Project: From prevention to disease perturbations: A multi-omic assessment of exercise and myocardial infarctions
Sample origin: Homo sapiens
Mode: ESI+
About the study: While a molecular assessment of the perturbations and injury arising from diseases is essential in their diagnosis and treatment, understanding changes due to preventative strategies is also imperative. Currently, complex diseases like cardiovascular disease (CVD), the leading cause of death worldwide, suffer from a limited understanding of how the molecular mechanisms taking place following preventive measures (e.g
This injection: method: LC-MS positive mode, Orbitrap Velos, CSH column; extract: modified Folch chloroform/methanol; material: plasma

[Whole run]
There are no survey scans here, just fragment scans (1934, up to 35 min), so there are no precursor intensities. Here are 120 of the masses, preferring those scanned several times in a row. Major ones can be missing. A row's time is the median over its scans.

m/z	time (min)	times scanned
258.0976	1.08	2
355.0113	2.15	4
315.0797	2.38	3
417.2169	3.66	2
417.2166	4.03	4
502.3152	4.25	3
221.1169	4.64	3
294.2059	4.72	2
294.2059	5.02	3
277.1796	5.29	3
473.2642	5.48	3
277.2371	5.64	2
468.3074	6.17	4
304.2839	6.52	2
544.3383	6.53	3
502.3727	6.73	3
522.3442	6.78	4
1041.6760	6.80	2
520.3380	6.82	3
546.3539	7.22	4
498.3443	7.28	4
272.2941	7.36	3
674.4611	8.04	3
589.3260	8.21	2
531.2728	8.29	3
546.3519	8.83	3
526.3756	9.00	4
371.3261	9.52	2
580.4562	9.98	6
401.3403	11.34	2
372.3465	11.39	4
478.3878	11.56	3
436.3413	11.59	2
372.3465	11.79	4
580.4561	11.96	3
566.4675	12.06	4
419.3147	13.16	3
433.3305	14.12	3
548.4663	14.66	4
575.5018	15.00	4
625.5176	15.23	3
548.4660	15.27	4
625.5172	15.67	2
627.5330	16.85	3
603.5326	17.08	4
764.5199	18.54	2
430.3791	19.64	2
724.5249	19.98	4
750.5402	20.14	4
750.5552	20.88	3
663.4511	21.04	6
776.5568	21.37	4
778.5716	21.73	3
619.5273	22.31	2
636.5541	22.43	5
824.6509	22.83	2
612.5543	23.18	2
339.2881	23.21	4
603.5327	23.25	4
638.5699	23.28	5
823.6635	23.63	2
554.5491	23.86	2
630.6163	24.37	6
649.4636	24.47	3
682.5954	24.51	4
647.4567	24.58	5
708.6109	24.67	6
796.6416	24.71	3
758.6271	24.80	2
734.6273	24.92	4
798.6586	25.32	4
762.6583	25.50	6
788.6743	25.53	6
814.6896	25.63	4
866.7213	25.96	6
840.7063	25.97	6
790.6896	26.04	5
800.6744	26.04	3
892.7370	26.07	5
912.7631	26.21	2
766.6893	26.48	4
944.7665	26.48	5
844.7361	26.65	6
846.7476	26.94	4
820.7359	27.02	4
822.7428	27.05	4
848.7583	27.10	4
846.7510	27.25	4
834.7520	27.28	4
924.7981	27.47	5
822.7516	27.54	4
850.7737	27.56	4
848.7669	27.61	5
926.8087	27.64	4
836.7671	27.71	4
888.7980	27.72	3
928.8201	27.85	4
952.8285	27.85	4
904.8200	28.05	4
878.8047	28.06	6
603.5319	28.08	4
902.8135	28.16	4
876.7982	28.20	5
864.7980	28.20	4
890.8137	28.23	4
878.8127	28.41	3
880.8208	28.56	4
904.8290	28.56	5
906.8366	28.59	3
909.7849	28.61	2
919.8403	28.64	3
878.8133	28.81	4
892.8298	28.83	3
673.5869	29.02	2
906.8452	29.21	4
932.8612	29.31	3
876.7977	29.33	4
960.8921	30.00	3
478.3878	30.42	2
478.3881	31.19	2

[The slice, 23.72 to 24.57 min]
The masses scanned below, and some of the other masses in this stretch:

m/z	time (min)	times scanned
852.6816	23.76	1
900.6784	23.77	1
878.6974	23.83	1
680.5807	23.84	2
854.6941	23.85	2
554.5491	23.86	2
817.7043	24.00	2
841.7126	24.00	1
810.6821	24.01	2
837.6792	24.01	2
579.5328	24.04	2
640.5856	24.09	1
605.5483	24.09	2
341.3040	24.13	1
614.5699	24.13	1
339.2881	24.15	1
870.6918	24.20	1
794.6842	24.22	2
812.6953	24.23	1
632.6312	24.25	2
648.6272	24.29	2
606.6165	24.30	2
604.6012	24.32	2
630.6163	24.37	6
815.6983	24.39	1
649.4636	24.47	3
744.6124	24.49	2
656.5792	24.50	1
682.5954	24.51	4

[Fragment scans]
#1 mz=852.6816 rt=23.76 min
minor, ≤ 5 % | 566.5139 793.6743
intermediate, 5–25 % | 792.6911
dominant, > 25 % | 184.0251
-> Tentative composition C50H95NO7P+.

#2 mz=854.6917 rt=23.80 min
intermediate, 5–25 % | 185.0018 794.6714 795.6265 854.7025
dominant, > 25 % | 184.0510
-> Tentatively the lipid PC O-42:4 (C50H94NO7P, [M+H]+). The selected precursor is its M+2 isotope peak.

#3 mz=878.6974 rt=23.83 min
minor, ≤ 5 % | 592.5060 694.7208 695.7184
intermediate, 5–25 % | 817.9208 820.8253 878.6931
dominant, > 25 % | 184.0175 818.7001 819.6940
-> Tentative composition C52H97NO7P+. This scan alone may not settle the call.

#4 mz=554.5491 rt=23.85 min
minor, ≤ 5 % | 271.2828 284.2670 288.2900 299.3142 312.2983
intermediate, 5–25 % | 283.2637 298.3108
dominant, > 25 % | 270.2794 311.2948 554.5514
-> Tentative composition C35H72NO3+. This scan alone may not settle the call.
Annotated peaks: 270.2794 = C17H36NO+; 283.2637 = C18H35O2+; 288.2900 = C17H38NO2+; 298.3108 = C19H40NO+; 311.2948 = C20H39O2+; 554.5514 = C35H72NO3+ (precursor)

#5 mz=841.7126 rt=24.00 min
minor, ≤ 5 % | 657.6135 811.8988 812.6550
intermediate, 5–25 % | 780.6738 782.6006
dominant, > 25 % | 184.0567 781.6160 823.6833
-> Tentative composition C49H98N2O6P+. This scan alone may not settle the call. Some main peaks are unassigned, so the spectrum may be mixed.

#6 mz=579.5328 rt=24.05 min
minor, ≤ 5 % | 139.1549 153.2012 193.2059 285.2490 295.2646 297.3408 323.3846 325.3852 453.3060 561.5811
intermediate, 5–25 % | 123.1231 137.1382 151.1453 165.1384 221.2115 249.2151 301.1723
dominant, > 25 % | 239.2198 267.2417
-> Ion formula C37H71O4+; adduct and structure open. This scan alone may not settle the call.

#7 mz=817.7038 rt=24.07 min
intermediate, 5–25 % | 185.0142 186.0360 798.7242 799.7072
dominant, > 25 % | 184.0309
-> Likely the lipid SM 42:1;O2 (C47H95N2O6P, [M+H]+). The selected precursor is its M+2 isotope peak.

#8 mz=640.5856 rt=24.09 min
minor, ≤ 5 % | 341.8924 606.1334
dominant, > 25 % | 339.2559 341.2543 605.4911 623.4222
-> Tentative composition C39H78NO5+. Some main peaks are unassigned, so the spectrum may be mixed.

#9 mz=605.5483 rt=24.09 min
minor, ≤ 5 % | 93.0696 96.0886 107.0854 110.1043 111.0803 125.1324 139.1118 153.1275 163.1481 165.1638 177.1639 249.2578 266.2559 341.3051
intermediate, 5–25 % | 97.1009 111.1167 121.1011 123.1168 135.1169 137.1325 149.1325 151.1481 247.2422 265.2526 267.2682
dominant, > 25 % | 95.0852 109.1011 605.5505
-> Ion formula C39H73O4+; adduct and structure open.
Annotated peaks: 93.0696 = C7H9+; 95.0852 = C7H11+; 97.1009 = C7H13+; 107.0854 = C8H11+; 109.1011 = C8H13+; 111.0803 = C7H11O+; 111.1167 = C8H15+; 121.1011 = C9H13+; 123.1168 = C9H15+; 125.1324 = C9H17+; 135.1169 = C10H15+; 137.1325 = C10H17+; 139.1118 = C9H15O+; 149.1325 = C11H17+; 151.1481 = C11H19+; 153.1275 = C10H17O+; 163.1481 = C12H19+; 165.1638 = C12H21+; 177.1639 = C13H21+; 247.2422 = C18H31+; 249.2578 = C18H33+; 265.2526 = C18H33O+; 267.2682 = C18H35O+; 341.3051 = C21H41O3+; 605.5505 = C39H73O4+ (precursor)

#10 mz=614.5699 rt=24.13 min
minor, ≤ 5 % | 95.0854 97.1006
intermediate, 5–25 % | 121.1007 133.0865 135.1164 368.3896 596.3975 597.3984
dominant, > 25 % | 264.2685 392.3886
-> Tentative composition C37H76NO5+.

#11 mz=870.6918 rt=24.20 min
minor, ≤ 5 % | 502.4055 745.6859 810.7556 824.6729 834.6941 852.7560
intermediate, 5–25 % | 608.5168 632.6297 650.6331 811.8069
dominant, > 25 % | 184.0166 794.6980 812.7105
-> Ion formula C50H97NO8P+; adduct and structure open. This scan alone may not settle the call.

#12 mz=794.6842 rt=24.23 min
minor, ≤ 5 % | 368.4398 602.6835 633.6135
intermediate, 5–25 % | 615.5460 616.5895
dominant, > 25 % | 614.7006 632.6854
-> Ion formula C48H92NO7+; adduct and structure open. This scan alone may not settle the call. Some main peaks are unassigned, so the spectrum may be mixed.

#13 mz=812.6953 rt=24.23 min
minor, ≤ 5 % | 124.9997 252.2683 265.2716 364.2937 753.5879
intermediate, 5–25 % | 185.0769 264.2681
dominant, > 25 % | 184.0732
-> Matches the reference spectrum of HexCer 18:1;O2/24:0: C48H93NO8, ion [M+H]+.
Annotated peaks: 252.2683 = C17H34N+; 264.2681 = C18H34N+

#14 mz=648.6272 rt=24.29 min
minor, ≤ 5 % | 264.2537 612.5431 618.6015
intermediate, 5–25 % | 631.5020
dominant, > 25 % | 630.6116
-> Tentative composition C42H82NO3+.

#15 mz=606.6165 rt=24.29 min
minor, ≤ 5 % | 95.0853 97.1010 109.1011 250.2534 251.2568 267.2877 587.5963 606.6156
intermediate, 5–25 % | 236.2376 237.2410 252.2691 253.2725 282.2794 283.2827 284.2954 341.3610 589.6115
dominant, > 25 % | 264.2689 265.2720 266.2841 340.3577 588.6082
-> Ion C40H80NO2+, likely [M+H]+ of C40H79NO2; structure open.
Possible structures for C40H79NO2 [M+H]+ (probability): 41% N-[(E,2S,3R)-3-hydroxyoctadec-4-en-2-yl]docosanamide, CCCCCCCCCCCCCC=CC(O)C(C)NC(=O)CCCCCCCCCCCCCCCCCCCCC; 59% something else
Annotated peaks: 236.2376 = C16H30N+; 250.2534 = C17H32N+; 252.2691 = C17H34N+; 264.2689 = C18H34N+; 266.2841 = C18H36N+; 282.2794 = C18H36NO+; 284.2954 = C18H38NO+; 340.3577 = C22H46NO+; 588.6082 = C40H78NO+ loss of H2O; 606.6156 = C40H80NO2+ (precursor)

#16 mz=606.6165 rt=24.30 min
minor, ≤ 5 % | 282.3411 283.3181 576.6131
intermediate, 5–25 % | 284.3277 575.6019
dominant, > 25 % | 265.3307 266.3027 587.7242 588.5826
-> Tentative composition C40H80NO2+. This scan alone may not settle the call. Some main peaks are unassigned, so the spectrum may be mixed.

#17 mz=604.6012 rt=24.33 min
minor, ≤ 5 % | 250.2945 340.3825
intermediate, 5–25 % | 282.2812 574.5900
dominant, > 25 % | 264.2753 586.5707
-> Ion formula C40H78NO2+; adduct and structure open. This scan alone may not settle the call.

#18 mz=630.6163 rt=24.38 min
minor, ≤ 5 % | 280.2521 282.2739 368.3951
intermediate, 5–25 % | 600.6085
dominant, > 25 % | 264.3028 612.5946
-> Tentative composition C42H80NO2+. Some main peaks are unassigned, so the spectrum may be mixed.

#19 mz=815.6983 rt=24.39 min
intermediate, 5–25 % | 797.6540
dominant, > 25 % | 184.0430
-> Likely the lipid SM 42:1;O2 (C47H96N2O6P, [M]+).

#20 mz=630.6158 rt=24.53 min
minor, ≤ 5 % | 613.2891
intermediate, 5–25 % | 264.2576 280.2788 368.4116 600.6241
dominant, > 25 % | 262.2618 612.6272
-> Ion formula C42H80NO2+; adduct and structure open. This scan alone may not settle the call. Some main peaks are unassigned, so the spectrum may be mixed.

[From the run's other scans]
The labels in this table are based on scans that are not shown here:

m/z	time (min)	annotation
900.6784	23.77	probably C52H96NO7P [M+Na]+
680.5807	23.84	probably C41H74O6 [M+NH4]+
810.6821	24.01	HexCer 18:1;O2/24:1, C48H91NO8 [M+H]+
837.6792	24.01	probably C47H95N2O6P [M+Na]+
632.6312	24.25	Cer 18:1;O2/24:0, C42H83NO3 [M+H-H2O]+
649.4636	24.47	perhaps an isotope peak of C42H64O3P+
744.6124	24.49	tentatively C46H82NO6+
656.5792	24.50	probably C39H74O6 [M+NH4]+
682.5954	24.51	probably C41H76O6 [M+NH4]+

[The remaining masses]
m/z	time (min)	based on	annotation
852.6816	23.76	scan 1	tentatively C50H95NO7P+
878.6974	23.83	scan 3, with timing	probably [M+H]+ of the molecule that gives 900.6784 (C52H96NO7P)
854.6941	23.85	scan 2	perhaps an isotope peak of C50H95NO7P+
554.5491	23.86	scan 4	tentatively C35H72NO3+
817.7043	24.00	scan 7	perhaps an isotope peak of C47H96N2O6P+
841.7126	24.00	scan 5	tentatively C49H98N2O6P+ (the spectrum may be mixed)
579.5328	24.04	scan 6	probably C37H71O4+
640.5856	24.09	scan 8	tentatively C39H78NO5+ (the spectrum may be mixed)
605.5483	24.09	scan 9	C39H73O4+
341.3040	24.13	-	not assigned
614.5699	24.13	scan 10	tentatively C37H76NO5+
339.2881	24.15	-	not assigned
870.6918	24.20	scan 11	probably C50H97NO8P+
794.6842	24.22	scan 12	probably C48H92NO7+ (the spectrum may be mixed)
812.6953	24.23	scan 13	putatively HexCer 18:1;O2/24:0, C48H93NO8 [M+H]+
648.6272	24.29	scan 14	tentatively C42H82NO3+
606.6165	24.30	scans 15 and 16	probably C40H79NO2 [M+H]+
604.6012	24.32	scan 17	probably C40H78NO2+
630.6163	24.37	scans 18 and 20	tentatively C42H80NO2+ (the spectrum may be mixed)
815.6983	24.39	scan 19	likely SM 42:1;O2, C47H96N2O6P [M]+

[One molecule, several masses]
- At 23.77 min, 2 masses probably come from one molecule, C52H96NO7P: 900.6784 [M+Na]+ and 878.6974 [M+H]+.